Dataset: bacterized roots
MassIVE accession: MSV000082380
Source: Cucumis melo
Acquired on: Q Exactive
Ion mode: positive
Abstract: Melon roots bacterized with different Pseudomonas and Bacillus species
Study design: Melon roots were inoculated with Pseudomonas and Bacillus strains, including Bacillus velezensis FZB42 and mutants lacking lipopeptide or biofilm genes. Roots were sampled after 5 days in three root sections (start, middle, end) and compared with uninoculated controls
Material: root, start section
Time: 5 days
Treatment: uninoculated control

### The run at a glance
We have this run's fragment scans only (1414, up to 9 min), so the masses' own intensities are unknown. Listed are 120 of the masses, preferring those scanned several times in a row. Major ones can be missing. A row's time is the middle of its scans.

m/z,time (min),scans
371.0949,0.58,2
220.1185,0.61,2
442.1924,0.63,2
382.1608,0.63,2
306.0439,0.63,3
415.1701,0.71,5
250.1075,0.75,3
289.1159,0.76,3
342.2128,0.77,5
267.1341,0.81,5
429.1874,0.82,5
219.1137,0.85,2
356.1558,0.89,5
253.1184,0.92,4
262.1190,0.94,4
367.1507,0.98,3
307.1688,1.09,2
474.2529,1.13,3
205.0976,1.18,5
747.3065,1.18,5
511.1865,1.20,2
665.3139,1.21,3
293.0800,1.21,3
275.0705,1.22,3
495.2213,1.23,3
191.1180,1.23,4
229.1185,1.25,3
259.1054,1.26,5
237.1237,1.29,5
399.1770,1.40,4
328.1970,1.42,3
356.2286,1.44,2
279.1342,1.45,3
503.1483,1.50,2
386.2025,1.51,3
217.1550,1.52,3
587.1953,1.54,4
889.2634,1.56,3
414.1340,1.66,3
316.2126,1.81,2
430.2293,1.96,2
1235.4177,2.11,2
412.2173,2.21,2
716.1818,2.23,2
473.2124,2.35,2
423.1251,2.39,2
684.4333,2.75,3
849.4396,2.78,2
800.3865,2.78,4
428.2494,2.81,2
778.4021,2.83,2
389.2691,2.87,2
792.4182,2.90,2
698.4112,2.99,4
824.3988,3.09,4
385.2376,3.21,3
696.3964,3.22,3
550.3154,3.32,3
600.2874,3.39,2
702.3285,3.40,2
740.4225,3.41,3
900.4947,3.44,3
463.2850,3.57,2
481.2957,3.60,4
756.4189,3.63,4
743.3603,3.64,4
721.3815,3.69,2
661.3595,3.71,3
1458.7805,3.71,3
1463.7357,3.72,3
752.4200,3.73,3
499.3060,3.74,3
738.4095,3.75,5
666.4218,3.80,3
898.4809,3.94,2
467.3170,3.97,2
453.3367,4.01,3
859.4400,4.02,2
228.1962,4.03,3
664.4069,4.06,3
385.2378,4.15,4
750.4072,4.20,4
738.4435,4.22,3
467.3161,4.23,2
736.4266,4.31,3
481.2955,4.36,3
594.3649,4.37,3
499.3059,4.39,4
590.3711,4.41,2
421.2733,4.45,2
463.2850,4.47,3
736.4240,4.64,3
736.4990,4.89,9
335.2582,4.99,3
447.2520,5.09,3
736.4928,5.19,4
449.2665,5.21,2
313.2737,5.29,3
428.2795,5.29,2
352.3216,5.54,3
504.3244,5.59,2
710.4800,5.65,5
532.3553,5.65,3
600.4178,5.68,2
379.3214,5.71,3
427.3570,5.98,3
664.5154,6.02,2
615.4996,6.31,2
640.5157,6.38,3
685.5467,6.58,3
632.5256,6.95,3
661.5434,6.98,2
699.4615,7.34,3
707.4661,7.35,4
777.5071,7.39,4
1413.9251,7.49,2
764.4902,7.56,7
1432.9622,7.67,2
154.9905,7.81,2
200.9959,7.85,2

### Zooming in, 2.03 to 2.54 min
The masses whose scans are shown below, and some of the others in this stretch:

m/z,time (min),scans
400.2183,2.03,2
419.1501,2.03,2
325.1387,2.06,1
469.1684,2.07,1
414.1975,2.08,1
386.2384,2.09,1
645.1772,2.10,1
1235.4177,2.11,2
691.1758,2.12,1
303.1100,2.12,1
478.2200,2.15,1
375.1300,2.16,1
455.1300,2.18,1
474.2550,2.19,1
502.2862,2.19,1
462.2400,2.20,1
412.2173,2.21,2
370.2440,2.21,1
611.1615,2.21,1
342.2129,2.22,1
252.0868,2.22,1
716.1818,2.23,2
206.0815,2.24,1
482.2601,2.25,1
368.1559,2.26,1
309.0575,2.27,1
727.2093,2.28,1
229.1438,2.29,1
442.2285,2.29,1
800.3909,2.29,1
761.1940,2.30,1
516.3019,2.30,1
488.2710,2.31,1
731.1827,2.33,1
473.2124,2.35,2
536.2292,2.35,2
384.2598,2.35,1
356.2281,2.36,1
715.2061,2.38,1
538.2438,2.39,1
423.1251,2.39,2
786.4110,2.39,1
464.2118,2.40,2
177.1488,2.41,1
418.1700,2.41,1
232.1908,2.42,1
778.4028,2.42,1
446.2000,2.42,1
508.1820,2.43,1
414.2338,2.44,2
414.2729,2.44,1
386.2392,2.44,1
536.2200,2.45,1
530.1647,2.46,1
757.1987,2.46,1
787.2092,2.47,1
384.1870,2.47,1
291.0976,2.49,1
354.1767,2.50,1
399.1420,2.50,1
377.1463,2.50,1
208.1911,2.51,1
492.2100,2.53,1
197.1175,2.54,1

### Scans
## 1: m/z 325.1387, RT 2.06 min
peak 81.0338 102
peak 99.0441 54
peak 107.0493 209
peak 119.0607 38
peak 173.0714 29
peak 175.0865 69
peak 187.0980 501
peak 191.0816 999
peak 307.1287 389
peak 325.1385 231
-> Tentatively Quinoxalinedione + 2Methyl +, Cc1cc2[nH]c(=O)c(=O)n(CC(O)C(O)C(O)CO)c2cc1C (C15H20N2O6, [M+H]+). A better scan would help confirm this. Estimated probability 0.62.
Fragment ions: m/z 325.1385 precursor; m/z 307.1287 C15H19N2O5+; m/z 191.0816 C10H11N2O2+; m/z 175.0865 C10H11N2O+; m/z 107.0493 C7H7O+; m/z 99.0441 C5H7O2+; m/z 81.0338 C5H5O+
Candidates for C15H20N2O6 [M+H]+, with the chance of each: Quinoxalinedione + 2Methyl +, Cc1cc2[nH]c(=O)c(=O)n(CC(O)C(O)C(O)CO)c2cc1C (0.62); none of these (0.38)

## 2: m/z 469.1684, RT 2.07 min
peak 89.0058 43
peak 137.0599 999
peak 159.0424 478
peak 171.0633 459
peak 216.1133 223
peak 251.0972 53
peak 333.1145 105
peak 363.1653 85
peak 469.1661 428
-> Likely CCC(C)(O)C(O)C(=O)OCc1ccc(OC2OC(CO)C(O)C(O)C2O)c(OC)c1 or a close isomer (C20H30O11, [M+Na]+). Estimated probability 0.73. Class: Organooxygen compounds.
Fragment ions: m/z 469.1661 precursor; m/z 363.1653 C16H27O9+; m/z 333.1145 C12H22NaO9+; m/z 171.0633 C6H12NaO4+; m/z 159.0424 C8H8NaO2+; m/z 137.0599 C8H9O2+
Candidates for C20H30O11 [M+Na]+, with the chance of each: CCC(C)(O)C(O)C(=O)OCc1ccc(OC2OC(CO)C(O)C(O)C2O)c(OC)c1 (0.22); none of these (0.78)

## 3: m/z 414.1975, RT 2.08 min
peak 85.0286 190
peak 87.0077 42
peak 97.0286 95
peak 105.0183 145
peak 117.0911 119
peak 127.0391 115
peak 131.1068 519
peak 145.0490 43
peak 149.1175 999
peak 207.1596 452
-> Best ion formula, uncertain: C16H32NO11+. The call may need more than this one scan. Estimated probability 0.67.
Fragment ions: m/z 207.1596 C10H23O4+; m/z 149.1175 C7H17O3+; m/z 145.0490 C6H9O4+; m/z 131.1068 C7H15O2+; m/z 127.0391 C6H7O3+; m/z 117.0911 C6H13O2+; m/z 105.0183 C3H5O4+; m/z 97.0286 C5H5O2+; m/z 87.0077 C3H3O3+; m/z 85.0286 C4H5O2+

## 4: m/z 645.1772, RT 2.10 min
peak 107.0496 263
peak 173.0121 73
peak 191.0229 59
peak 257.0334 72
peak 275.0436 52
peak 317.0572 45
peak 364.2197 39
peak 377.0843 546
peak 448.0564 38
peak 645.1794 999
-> Best ion formula, uncertain: C29H34NaO15+. Estimated probability 0.50.
Fragment ions: m/z 645.1794 precursor; m/z 377.0843 C16H18NaO9+; m/z 107.0496 C7H7O+

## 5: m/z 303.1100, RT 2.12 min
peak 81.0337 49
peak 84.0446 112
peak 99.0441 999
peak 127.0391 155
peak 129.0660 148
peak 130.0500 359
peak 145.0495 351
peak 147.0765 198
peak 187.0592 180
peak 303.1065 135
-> Candidate ion formulas, none certain: C14H15N4O4+, score 0.21. By mass alone: 147.0765 C5H11N2O3+, 130.0500 C5H8NO3+, 129.0660 C5H9N2O2+, 127.0391 C6H7O3+, 99.0441 C5H7O2+, 84.0446 C4H6NO+.

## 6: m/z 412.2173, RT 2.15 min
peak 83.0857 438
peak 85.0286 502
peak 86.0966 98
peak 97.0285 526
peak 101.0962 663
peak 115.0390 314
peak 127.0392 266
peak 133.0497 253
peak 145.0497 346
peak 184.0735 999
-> By mass alone: 145.0497 C6H9O4+, 133.0497 C5H9O4+, 127.0392 C6H7O3+, 115.0390 C5H7O3+, 101.0962 C6H13O+, 97.0285 C5H5O2+, 86.0966 C5H12N+, 85.0286 C4H5O2+, 83.0857 C6H11+.

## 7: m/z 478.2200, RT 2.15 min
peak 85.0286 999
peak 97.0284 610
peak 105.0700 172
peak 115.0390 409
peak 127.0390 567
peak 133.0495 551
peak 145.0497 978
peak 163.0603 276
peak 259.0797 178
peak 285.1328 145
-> Candidate ion formulas, none certain: C23H32N3O8+, score 0.09. By mass alone: 163.0603 C6H11O5+, 145.0497 C6H9O4+, 127.0390 C6H7O3+, 115.0390 C5H7O3+, 105.0700 C8H9+, 97.0284 C5H5O2+, 85.0286 C4H5O2+.

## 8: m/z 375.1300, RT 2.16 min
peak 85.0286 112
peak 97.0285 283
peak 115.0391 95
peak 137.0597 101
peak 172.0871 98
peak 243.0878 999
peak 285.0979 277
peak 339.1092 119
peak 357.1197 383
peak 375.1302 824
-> C17H19N4O6+; most likely C17H18N4O6 as [M+H]+. No structure assigned. Estimated probability 0.99.
Fragment ions: m/z 375.1302 precursor; m/z 357.1197 C17H17N4O5+; m/z 339.1092 C17H15N4O4+; m/z 285.0979 C14H13N4O3+; m/z 243.0878 C12H11N4O2+; m/z 172.0871 C10H10N3+; m/z 137.0597 C8H9O2+; m/z 115.0391 C5H7O3+; m/z 97.0285 C5H5O2+; m/z 85.0286 C4H5O2+

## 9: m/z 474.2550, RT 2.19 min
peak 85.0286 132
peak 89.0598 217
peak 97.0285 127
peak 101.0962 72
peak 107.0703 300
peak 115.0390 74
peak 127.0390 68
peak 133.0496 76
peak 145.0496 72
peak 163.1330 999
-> C19H40NO12+; most likely C19H36O12 as [M+NH4]+. No structure assigned. Estimated probability 1.00.
Fragment ions: m/z 163.1330 C8H19O3+; m/z 145.0496 C6H9O4+; m/z 133.0496 C5H9O4+; m/z 127.0390 C6H7O3+; m/z 115.0390 C5H7O3+; m/z 107.0703 C4H11O3+; m/z 101.0962 C6H13O+; m/z 97.0285 C5H5O2+; m/z 89.0598 C4H9O2+; m/z 85.0286 C4H5O2+

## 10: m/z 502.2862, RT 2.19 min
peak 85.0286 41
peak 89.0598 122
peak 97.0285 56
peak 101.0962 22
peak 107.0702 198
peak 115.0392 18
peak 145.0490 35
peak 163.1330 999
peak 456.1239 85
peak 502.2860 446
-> Best ion formula, uncertain: C21H44NO12+. Estimated probability 0.68.
Fragment ions: m/z 502.2860 precursor; m/z 163.1330 C8H19O3+; m/z 107.0702 C4H11O3+; m/z 97.0285 C5H5O2+; m/z 89.0598 C4H9O2+; m/z 85.0286 C4H5O2+

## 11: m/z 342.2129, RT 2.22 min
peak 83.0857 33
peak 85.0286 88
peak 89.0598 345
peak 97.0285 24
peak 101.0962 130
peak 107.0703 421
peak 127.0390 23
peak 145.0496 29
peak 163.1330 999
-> Likely CCCCOCCOCCOC1OC(CO)C(O)C(O)C1O or a close isomer (C14H28O8, [M+NH4]+). Estimated probability 0.74. Class: Organooxygen compounds.
Fragment ions: m/z 163.1330 C8H19O3+; m/z 107.0703 C4H11O3+; m/z 101.0962 C6H13O+; m/z 89.0598 C4H9O2+; m/z 85.0286 C4H5O2+

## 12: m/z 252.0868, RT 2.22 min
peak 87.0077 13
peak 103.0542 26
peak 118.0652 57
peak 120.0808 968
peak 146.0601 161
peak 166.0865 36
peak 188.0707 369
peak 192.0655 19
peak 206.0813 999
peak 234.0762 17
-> Likely n-carboxyacetyl-d-phenylalanine, O=C(O)CC(=O)NC(Cc1ccccc1)C(=O)O (C12H13NO5, [M+H]+). Estimated probability 0.75. Class: Carboxylic acids and derivatives.
Fragment ions: m/z 206.0813 C11H12NO3+; m/z 188.0707 C11H10NO2+; m/z 146.0601 C9H8NO+; m/z 120.0808 C8H10N+ phenylalanine immonium; m/z 118.0652 C8H8N+
Candidates for C12H13NO5 [M+H]+, with the chance of each: n-carboxyacetyl-d-phenylalanine, O=C(O)CC(=O)NC(Cc1ccccc1)C(=O)O (0.75); none of these (0.25)

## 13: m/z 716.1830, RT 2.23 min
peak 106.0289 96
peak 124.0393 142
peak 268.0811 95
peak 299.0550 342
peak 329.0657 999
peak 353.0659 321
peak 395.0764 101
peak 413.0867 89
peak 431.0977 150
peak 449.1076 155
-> C33H34NO17+; most likely C33H33NO17 as [M+H]+. No structure assigned. Estimated probability 0.86. Class: Flavonoids.
Fragment ions: m/z 449.1076 C21H21O11+; m/z 431.0977 C21H19O10+; m/z 413.0867 C21H17O9+; m/z 395.0764 C21H15O8+; m/z 353.0659 C19H13O7+; m/z 329.0657 C17H13O7+; m/z 299.0550 C16H11O6+; m/z 268.0811 C12H14NO6+; m/z 124.0393 C6H6NO2+; m/z 106.0289 C6H4NO+

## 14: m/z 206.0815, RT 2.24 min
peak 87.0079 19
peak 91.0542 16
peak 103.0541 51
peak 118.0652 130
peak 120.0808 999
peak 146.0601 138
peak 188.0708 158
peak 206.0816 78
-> The ion is C11H12NO3+. May be an in-source fragment. Estimated probability 1.00.
Fragment ions: m/z 206.0816 precursor; m/z 188.0708 C11H10NO2+; m/z 146.0601 C9H8NO+; m/z 120.0808 C8H10N+; m/z 118.0652 C8H8N+; m/z 103.0541 C8H7+

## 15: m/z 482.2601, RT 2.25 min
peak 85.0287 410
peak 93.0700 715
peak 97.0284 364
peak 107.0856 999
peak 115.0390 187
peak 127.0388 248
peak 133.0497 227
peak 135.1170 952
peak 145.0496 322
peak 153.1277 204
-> C21H40NO11+; most likely C21H36O11 as [M+NH4]+. No structure assigned. Estimated probability 0.98.
Fragment ions: m/z 153.1277 C10H17O+; m/z 145.0496 C6H9O4+; m/z 135.1170 C10H15+; m/z 133.0497 C5H9O4+; m/z 127.0388 C6H7O3+; m/z 115.0390 C5H7O3+; m/z 107.0856 C8H11+; m/z 97.0284 C5H5O2+; m/z 93.0700 C7H9+; m/z 85.0287 C4H5O2+

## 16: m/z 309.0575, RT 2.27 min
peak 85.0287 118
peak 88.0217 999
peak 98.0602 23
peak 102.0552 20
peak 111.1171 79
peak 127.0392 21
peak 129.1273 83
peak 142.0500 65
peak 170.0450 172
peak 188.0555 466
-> Candidate ion formulas, none certain: C10H17N2O5S2+, score 0.62. Top candidate: [M+H]+ of C10H16N2O5S2. Under C10H17N2O5S2+: assigned ions: 170.0450 C7H8NO4+, 142.0500 C6H8NO3+, 129.1273 C8H17O+, 111.1171 C8H15+, 88.0217 C3H6NS+, 85.0287 C4H5O2+.

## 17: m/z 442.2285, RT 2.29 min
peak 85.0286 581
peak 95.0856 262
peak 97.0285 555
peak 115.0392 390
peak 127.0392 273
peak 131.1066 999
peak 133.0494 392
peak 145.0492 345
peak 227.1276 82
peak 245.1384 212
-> C18H36NO11+; most likely C18H32O11 as [M+NH4]+. No structure assigned. Estimated probability 0.99.
Fragment ions: m/z 245.1384 C12H21O5+; m/z 227.1276 C12H19O4+; m/z 145.0492 C6H9O4+; m/z 133.0494 C5H9O4+; m/z 131.1066 C7H15O2+; m/z 127.0392 C6H7O3+; m/z 115.0392 C5H7O3+; m/z 97.0285 C5H5O2+; m/z 95.0856 C7H11+; m/z 85.0286 C4H5O2+

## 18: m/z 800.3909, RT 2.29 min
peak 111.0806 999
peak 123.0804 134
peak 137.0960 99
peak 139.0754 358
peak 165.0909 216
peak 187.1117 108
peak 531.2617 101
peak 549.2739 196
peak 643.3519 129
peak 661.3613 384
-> By mass alone: 137.0960 C9H13O+, 123.0804 C8H11O+, 111.0806 C7H11O+.

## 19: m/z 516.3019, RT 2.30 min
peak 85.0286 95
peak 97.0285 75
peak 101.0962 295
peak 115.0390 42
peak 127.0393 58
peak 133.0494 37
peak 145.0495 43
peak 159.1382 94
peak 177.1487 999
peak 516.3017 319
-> C22H46NO12+; most likely C22H42O12 as [M+NH4]+. No structure assigned. Estimated probability 0.87.
Fragment ions: m/z 516.3017 precursor; m/z 177.1487 C9H21O3+; m/z 159.1382 C9H19O2+; m/z 145.0495 C6H9O4+; m/z 127.0393 C6H7O3+; m/z 115.0390 C5H7O3+; m/z 101.0962 C6H13O+; m/z 97.0285 C5H5O2+; m/z 85.0286 C4H5O2+

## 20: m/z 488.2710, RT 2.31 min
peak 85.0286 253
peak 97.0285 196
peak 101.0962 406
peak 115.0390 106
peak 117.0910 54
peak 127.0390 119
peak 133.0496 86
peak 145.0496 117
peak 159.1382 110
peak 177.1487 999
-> Best ion formula, uncertain: C20H42NO12+. Estimated probability 0.70.
Fragment ions: m/z 177.1487 C9H21O3+; m/z 159.1382 C9H19O2+; m/z 145.0496 C6H9O4+; m/z 133.0496 C5H9O4+; m/z 127.0390 C6H7O3+; m/z 117.0910 C6H13O2+; m/z 115.0390 C5H7O3+; m/z 101.0962 C6H13O+; m/z 97.0285 C5H5O2+; m/z 85.0286 C4H5O2+

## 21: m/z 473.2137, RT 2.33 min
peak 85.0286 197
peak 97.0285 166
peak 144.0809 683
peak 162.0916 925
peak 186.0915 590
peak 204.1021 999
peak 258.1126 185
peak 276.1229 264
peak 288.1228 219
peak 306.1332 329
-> The ion is C21H33N2O10+. Estimated probability 0.97.
Fragment ions: m/z 306.1332 C16H20NO5+; m/z 276.1229 C15H18NO4+; m/z 258.1126 C15H16NO3+; m/z 204.1021 C12H14NO2+; m/z 186.0915 C12H12NO+; m/z 162.0916 C10H12NO+; m/z 144.0809 C10H10N+; m/z 97.0285 C5H5O2+; m/z 85.0286 C4H5O2+

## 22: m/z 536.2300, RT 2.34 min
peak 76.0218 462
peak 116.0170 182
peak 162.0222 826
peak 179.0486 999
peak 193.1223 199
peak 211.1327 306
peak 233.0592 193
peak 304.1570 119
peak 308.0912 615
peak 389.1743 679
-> C22H38N3O10S+; most likely C22H37N3O10S as [M+H]+. No structure assigned. Estimated probability 0.82. Class: Carboxylic acids and derivatives.
Fragment ions: m/z 389.1743 C17H29N2O6S+; m/z 308.0912 C10H18N3O6S+; m/z 304.1570 C14H26NO4S+; m/z 211.1327 C12H19O3+; m/z 193.1223 C12H17O2+; m/z 162.0222 C5H8NO3S+; m/z 116.0170 C4H6NOS+; m/z 76.0218 C2H6NS+

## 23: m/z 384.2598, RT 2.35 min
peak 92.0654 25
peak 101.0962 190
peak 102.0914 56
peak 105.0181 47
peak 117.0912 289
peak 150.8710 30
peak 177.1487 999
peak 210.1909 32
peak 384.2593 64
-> Best ion formula, uncertain: C17H38NO8+. Estimated probability 0.58.
Fragment ions: m/z 384.2593 precursor; m/z 177.1487 C9H21O3+; m/z 117.0912 C6H13O2+; m/z 105.0181 C3H5O4+; m/z 101.0962 C6H13O+

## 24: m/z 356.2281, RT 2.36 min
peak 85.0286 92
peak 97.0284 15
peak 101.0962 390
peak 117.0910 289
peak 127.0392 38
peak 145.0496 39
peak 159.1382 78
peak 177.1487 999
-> C15H34NO8+; most likely C15H30O8 as [M+NH4]+. No structure assigned. Estimated probability 0.72.
Fragment ions: m/z 177.1487 C9H21O3+; m/z 159.1382 C9H19O2+; m/z 117.0910 C6H13O2+; m/z 101.0962 C6H13O+; m/z 85.0286 C4H5O2+

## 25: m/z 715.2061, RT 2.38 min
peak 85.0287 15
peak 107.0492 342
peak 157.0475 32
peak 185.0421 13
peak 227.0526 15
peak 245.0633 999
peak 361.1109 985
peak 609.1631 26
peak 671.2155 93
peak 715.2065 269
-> Candidate ion formulas, none certain: C29H40NaO19+, score 0.69. Top candidate: [M+Na]+ of C29H40O19. Under C29H40NaO19+: assigned ions: 671.2155 C28H40NaO17+, 361.1109 C13H22NaO10+, 245.0633 C8H14NaO7+, 107.0492 C7H7O+.

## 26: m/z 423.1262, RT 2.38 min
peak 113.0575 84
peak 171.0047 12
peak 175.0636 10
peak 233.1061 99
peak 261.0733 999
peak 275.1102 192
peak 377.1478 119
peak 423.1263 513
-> C18H24NaO10+; most likely C18H24O10 as [M+Na]+. No structure assigned. Another ion of the same compound would help confirm this. Estimated probability 0.76.
Fragment ions: m/z 423.1263 precursor; m/z 275.1102 C10H20NaO7+; m/z 261.0733 C12H14NaO5+; m/z 113.0575 C4H10NaO2+

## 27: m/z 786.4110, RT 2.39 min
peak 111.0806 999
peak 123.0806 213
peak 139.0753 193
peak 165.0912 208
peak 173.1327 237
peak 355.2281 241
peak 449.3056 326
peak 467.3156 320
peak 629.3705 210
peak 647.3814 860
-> By mass alone: 173.1327 C13H17+, 123.0806 C8H11O+, 111.0806 C7H11O+.

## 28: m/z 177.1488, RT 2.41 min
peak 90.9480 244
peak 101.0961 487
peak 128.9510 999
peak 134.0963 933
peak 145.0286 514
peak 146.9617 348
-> By mass alone: 101.0961 C6H13O+.

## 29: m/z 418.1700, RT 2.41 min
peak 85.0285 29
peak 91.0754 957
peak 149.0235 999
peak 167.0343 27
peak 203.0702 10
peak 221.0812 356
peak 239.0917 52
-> Appears at about the same time as scan 26, and the two masses fit one molecule, C18H24O10, as [M+Na]+ there and [M+NH4]+ here. That would make the ion C18H28NO10+.
Fragment ions: m/z 239.0917 C12H15O5+; m/z 221.0812 C12H13O4+; m/z 149.0235 C8H5O3+; m/z 91.0754 C4H11O2+

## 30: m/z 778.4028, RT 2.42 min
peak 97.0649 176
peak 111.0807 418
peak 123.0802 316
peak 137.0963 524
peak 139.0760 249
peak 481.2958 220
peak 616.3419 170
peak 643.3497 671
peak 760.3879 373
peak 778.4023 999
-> By mass alone: 139.0760 C8H11O2+, 137.0963 C9H13O+, 111.0807 C7H11O+, 97.0649 C6H9O+.

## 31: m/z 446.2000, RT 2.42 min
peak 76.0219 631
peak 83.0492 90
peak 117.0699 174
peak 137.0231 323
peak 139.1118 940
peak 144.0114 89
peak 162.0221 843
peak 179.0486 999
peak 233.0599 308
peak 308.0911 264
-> Best ion formula, uncertain: C18H33NNaO10+. Another ion of the same compound would help confirm this. Estimated probability 0.52.
Fragment ions: m/z 233.0599 C16H9O2+; m/z 179.0486 C13H7O+; m/z 139.1118 C9H15O+; m/z 137.0231 C7H5O3+; m/z 117.0699 C9H9+; m/z 83.0492 C5H7O+

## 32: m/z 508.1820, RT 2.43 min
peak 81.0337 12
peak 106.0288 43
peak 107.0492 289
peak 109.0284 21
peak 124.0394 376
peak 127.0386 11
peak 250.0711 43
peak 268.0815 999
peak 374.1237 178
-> Best ion formula, uncertain: C24H30NO11+. Estimated probability 0.85.
Fragment ions: m/z 374.1237 C19H20NO7+; m/z 268.0815 C12H14NO6+; m/z 250.0711 C12H12NO5+; m/z 124.0394 C6H6NO2+; m/z 107.0492 C7H7O+; m/z 106.0288 C6H4NO+

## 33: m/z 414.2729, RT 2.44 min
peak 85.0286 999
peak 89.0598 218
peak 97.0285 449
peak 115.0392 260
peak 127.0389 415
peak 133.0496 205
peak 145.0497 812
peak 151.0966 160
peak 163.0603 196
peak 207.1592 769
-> By mass alone: 163.0603 C6H11O5+, 151.0966 C6H15O4+, 145.0497 C6H9O4+, 127.0389 C6H7O3+, 115.0392 C5H7O3+, 97.0285 C5H5O2+, 89.0598 C4H9O2+, 85.0286 C4H5O2+.

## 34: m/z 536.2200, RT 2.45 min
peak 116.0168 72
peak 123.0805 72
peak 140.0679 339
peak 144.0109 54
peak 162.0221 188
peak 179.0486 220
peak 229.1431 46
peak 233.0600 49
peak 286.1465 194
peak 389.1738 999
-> Candidate ion formulas, none certain: C27H35N3NaO5S+, score 0.13. By mass alone: 123.0805 C8H11O+.

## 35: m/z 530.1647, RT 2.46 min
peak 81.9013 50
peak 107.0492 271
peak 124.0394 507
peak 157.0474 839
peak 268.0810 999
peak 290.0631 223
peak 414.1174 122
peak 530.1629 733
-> Best ion formula, uncertain: C24H29NNaO11+. Estimated probability 0.50.
Fragment ions: m/z 530.1629 precursor; m/z 290.0631 C12H13NNaO6+; m/z 268.0810 C12H14NO6+; m/z 157.0474 C5H10NaO4+; m/z 124.0394 C6H6NO2+; m/z 107.0492 C7H7O+

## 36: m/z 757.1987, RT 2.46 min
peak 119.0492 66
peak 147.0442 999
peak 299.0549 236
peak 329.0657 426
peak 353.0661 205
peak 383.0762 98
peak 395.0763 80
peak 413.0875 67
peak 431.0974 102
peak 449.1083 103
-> [M+H]+ of C36H36O18. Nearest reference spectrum Isoorientin-2''-O-(6'''-(E)-P-coumaroyl)-glucoside, c1cc(C=CC(=O)OCC2OC(OC3C(c4c(O)cc5oc(-c6ccc(O)c(O)c6)cc(=O)c5c4O)OC(CO)C(O)C3O)C(O)C(O)C2O)ccc1O; the fit is partial, so an isomer is as likely. (Phenylpropanoids and polyketides > Flavonoids).
Fragment ions: m/z 449.1083 C21H21O11+; m/z 413.0875 C21H17O9+; m/z 383.0762 C20H15O8+; m/z 353.0661 C19H13O7+; m/z 329.0657 C17H13O7+; m/z 299.0549 C16H11O6+; m/z 147.0442 C9H7O2+

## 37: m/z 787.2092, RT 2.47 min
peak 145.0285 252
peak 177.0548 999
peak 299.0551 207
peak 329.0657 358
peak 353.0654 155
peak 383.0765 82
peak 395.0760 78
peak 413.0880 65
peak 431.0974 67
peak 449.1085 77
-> [M+H]+ of C37H38O19: COc1cc(C=CC(=O)OCC2OC(OC3C(c4c(O)cc5oc(-c6ccc(O)c(O)c6)cc(=O)c5c4O)OC(CO)C(O)C3O)C(O)C(O)C2O)ccc1O, or an isomer much like it. Estimated probability 0.99. Class: Flavonoids.
Fragment ions: m/z 449.1085 C21H21O11+; m/z 431.0974 C21H19O10+; m/z 413.0880 C21H17O9+; m/z 395.0760 C21H15O8+; m/z 383.0765 C20H15O8+; m/z 353.0654 C19H13O7+; m/z 329.0657 C17H13O7+; m/z 299.0551 C16H11O6+; m/z 177.0548 C10H9O3+; m/z 145.0285 C9H5O2+
Candidates for C37H38O19 [M+H]+, with the chance of each: COc1cc(C=CC(=O)OCC2OC(OC3C(c4c(O)cc5oc(-c6ccc(O)c(O)c6)cc(=O)c5c4O)OC(CO)C(O)C3O)C(O)C(O)C2O)ccc1O (0.19); 7-O-(6-feruoylglucosyl)isoorientin, COc1cc(C=CC(=O)OCC2OC(Oc3cc4oc(-c5ccc(O)c(O)c5)cc(=O)c4c(O)c3C3OC(CO)C(O)C(O)C3O)C(O)C(O)C2O)ccc1O (0.08); none of these (0.73)

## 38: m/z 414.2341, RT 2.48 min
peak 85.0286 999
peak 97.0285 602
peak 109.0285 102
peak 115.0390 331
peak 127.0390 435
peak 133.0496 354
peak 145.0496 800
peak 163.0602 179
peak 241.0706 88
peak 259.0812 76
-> C17H36NO10+; most likely C17H32O10 as [M+NH4]+. No structure assigned. Estimated probability 1.00. Class: Fatty Acyls.
Fragment ions: m/z 163.0602 C6H11O5+; m/z 145.0496 C6H9O4+; m/z 133.0496 C5H9O4+; m/z 127.0390 C6H7O3+; m/z 115.0390 C5H7O3+; m/z 109.0285 C6H5O2+; m/z 97.0285 C5H5O2+; m/z 85.0286 C4H5O2+
Candidates for C17H32O10 [M+NH4]+, with the chance of each: hexyl 6-O-pentopyranosylhexopyranoside, CCCCCCOC1OC(COC2OCC(O)C(O)C2O)C(O)C(O)C1O (0.42); 1-Hexanol arabinosylglucoside, CCCCCCOC1OC(COC2OC(CO)C(O)C2O)C(O)C(O)C1O (0.09); none of these (0.49)

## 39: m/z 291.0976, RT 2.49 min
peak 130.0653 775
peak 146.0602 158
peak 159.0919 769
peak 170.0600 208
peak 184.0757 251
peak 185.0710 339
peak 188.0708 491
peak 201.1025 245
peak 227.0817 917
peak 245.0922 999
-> Tentatively Malonyltryptophan, O=C(O)CC(=O)NC(Cc1c[nH]c2ccccc12)C(=O)O (C14H14N2O5, [M+H]+). Estimated probability 0.68.
Fragment ions: m/z 245.0922 C13H13N2O3+; m/z 227.0817 C13H11N2O2+; m/z 201.1025 C12H13N2O+; m/z 188.0708 C11H10NO2+; m/z 185.0710 C11H9N2O+; m/z 184.0757 C12H10NO+; m/z 170.0600 C11H8NO+; m/z 159.0919 C10H11N2+; m/z 146.0602 C9H8NO+; m/z 130.0653 C9H8N+
Candidates for C14H14N2O5 [M+H]+, with the chance of each: Malonyltryptophan, O=C(O)CC(=O)NC(Cc1c[nH]c2ccccc12)C(=O)O (0.68); none of these (0.32)

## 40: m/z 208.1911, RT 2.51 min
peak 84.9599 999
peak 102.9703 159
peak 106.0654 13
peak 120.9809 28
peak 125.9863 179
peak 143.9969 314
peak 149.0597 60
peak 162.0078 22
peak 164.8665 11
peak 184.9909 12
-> Best ion formula, uncertain: C10H26NO3+. The call may need more than this one scan. Some main peaks are unassigned, so the spectrum may be mixed.

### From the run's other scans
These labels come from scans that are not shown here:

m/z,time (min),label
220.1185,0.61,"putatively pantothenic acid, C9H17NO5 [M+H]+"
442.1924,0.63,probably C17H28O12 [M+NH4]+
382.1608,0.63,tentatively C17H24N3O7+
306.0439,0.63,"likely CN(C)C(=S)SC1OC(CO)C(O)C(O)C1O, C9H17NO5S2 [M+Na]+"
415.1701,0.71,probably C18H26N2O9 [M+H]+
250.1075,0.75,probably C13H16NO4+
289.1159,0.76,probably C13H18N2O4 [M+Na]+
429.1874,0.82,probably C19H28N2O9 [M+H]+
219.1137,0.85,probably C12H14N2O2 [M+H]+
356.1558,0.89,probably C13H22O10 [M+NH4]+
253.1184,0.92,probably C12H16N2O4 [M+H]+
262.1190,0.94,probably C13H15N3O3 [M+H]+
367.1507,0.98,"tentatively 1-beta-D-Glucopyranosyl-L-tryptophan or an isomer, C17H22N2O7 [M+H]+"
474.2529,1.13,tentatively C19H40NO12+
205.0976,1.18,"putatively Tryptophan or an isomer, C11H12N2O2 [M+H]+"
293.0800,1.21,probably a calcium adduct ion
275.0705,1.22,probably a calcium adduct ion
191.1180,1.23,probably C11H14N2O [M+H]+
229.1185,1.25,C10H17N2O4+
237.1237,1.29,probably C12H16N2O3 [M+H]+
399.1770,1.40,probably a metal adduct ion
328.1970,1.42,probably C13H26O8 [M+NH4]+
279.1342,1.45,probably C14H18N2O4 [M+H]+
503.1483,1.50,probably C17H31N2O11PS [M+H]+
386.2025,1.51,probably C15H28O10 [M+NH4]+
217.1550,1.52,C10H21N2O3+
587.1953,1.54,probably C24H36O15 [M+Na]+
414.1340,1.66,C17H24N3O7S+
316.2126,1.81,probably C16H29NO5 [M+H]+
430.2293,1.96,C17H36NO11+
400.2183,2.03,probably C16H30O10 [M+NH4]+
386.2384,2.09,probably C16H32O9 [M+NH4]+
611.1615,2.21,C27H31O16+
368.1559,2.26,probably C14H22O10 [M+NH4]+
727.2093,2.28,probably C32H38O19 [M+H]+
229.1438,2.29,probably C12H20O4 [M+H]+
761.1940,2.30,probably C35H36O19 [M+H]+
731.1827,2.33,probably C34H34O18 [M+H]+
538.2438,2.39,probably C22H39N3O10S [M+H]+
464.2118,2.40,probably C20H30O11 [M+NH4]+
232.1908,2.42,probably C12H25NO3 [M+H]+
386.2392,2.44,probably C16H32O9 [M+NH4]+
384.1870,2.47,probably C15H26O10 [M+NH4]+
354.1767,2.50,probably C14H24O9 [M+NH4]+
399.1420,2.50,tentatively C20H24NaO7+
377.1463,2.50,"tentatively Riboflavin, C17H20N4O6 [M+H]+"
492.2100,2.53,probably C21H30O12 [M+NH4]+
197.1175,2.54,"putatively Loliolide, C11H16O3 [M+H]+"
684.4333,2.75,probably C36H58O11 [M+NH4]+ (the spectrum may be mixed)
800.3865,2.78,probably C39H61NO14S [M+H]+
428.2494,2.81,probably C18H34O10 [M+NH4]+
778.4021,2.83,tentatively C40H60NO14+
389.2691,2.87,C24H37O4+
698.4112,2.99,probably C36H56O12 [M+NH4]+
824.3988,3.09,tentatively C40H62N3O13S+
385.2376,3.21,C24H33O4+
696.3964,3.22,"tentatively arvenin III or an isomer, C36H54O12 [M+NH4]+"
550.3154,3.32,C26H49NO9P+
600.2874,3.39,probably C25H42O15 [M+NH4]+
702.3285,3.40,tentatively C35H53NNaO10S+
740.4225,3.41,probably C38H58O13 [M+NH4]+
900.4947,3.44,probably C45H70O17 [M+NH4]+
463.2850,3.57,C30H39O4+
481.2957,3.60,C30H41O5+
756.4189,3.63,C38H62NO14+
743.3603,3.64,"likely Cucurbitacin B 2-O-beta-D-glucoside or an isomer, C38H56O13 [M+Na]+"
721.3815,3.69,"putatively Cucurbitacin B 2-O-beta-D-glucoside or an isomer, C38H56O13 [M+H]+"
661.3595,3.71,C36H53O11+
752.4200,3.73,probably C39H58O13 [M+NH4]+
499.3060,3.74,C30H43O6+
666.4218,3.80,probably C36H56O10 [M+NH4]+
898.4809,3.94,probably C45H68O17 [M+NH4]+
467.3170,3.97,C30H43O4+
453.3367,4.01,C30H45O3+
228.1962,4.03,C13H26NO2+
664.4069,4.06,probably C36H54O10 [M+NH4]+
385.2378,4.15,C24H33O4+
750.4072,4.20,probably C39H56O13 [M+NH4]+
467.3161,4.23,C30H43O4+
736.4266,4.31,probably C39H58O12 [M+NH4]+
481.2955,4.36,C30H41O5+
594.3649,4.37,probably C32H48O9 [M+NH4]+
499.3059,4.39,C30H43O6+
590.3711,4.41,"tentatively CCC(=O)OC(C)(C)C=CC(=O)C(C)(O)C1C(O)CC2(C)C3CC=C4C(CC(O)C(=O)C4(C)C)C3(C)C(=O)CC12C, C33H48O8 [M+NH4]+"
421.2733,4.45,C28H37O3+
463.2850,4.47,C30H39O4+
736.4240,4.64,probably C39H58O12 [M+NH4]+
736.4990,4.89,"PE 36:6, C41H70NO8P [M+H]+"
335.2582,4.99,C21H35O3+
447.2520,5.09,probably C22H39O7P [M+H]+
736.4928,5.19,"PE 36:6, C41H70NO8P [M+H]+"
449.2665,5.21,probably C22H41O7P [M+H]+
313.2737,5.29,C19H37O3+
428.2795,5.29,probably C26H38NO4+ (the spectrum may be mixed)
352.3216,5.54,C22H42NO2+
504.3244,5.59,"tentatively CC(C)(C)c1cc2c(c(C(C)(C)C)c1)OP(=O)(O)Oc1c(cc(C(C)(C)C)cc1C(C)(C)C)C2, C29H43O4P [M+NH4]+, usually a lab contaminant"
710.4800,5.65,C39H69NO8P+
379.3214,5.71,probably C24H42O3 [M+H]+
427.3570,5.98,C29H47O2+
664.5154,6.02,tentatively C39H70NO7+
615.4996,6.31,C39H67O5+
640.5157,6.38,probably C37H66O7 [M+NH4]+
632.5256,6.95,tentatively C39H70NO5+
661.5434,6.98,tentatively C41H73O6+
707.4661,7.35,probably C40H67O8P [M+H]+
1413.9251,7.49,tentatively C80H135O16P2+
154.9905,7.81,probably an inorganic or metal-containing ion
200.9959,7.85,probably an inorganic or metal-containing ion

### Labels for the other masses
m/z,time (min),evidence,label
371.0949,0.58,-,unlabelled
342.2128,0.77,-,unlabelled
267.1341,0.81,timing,probably [M+H]+ of the molecule that gives 289.1159 (C13H18N2O4)
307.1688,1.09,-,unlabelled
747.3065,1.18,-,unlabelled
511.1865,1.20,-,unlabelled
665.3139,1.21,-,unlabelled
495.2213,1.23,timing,probably [2M+Na]+ of the molecule that gives 237.1237 (C12H16N2O3)
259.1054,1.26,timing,probably [M+Na]+ of the molecule that gives 237.1237 (C12H16N2O3)
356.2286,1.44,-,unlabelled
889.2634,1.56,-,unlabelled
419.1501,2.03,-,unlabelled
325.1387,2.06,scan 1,"tentatively Quinoxalinedione + 2Methyl +, C15H20N2O6 [M+H]+"
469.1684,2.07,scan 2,"likely CCC(C)(O)C(O)C(=O)OCc1ccc(OC2OC(CO)C(O)C(O)C2O)c(OC)c1 or an isomer, C20H30O11 [M+Na]+"
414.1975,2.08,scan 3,tentatively C16H32NO11+
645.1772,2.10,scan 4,tentatively C29H34NaO15+
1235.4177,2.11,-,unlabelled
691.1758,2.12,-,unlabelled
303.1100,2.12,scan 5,unlabelled
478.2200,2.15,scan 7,unlabelled
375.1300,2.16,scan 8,probably C17H18N4O6 [M+H]+
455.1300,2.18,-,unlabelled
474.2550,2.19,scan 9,probably C19H36O12 [M+NH4]+
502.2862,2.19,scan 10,tentatively C21H44NO12+
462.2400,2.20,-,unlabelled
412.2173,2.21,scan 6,unlabelled
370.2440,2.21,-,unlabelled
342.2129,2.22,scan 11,"likely CCCCOCCOCCOC1OC(CO)C(O)C(O)C1O or an isomer, C14H28O8 [M+NH4]+, usually a lab contaminant"
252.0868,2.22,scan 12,"likely n-carboxyacetyl-d-phenylalanine, C12H13NO5 [M+H]+"
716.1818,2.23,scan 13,probably C33H33NO17 [M+H]+
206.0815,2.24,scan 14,C11H12NO3+
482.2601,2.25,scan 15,probably C21H36O11 [M+NH4]+
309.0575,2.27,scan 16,unlabelled
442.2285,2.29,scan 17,probably C18H32O11 [M+NH4]+
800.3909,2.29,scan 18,unlabelled
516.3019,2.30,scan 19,probably C22H42O12 [M+NH4]+
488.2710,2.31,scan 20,tentatively C20H42NO12+
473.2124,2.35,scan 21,C21H33N2O10+
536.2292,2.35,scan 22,probably C22H37N3O10S [M+H]+
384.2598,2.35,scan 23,tentatively C17H38NO8+
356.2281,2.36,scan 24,probably C15H30O8 [M+NH4]+
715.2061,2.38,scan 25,unlabelled
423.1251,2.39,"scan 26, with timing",probably [M+Na]+ of the molecule that gives 418.1700 (C18H24O10)
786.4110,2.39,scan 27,unlabelled
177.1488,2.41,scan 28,unlabelled
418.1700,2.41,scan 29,probably C18H24O10 [M+NH4]+
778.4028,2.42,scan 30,unlabelled
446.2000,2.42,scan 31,tentatively C18H33NNaO10+
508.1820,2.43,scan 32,tentatively C24H30NO11+
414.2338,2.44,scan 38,probably C17H32O10 [M+NH4]+
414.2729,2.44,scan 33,unlabelled
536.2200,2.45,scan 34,unlabelled
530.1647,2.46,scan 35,tentatively C24H29NNaO11+
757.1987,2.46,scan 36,"tentatively Isoorientin-2''-O-(6'''-(E)-P-coumaroyl)-glucoside or an isomer, C36H36O18 [M+H]+"
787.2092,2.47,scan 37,"COc1cc(C=CC(=O)OCC2OC(OC3C(c4c(O)cc5oc(-c6ccc(O)c(O)c6)cc(=O)c5c4O)OC(CO)C(O)C3O)C(O)C(O)C2O)ccc1O or an isomer, C37H38O19 [M+H]+"
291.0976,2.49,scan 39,"tentatively Malonyltryptophan, C14H14N2O5 [M+H]+"
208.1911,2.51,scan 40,tentatively C10H26NO3+ (the spectrum may be mixed)
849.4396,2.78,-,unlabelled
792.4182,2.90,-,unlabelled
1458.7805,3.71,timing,probably [2M+NH4]+ of the molecule that gives 721.3815 (putatively Cucurbitacin B 2-O-beta-D-glucoside or an isomer)
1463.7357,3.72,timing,probably [2M+Na]+ of the molecule that gives 721.3815 (putatively Cucurbitacin B 2-O-beta-D-glucoside or an isomer)
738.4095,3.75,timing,probably [M+NH4]+ of the molecule that gives 721.3815 (putatively Cucurbitacin B 2-O-beta-D-glucoside or an isomer)
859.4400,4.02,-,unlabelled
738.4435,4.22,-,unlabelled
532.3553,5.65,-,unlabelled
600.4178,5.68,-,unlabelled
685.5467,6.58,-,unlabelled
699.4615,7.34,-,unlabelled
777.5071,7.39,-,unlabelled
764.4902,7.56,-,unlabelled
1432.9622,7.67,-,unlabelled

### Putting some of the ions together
- At 0.76 min, 2 masses probably come from one molecule, C13H18N2O4: 289.1159 [M+Na]+ and 267.1341 [M+H]+.
- At 1.29 min, 3 masses probably come from one molecule, C12H16N2O3: 237.1237 [M+H]+, 259.1054 [M+Na]+ and 495.2213 [2M+Na]+.
- At 2.41 min, 2 masses probably come from one molecule, C18H24O10: 418.1700 [M+NH4]+ and 423.1251 [M+Na]+.
- At 3.69 min, 4 masses probably come from one molecule, putatively Cucurbitacin B 2-O-beta-D-glucoside or an isomer (C38H56O13): 721.3815 [M+H]+, 738.4095 [M+NH4]+, 1463.7357 [2M+Na]+ and 1458.7805 [2M+NH4]+.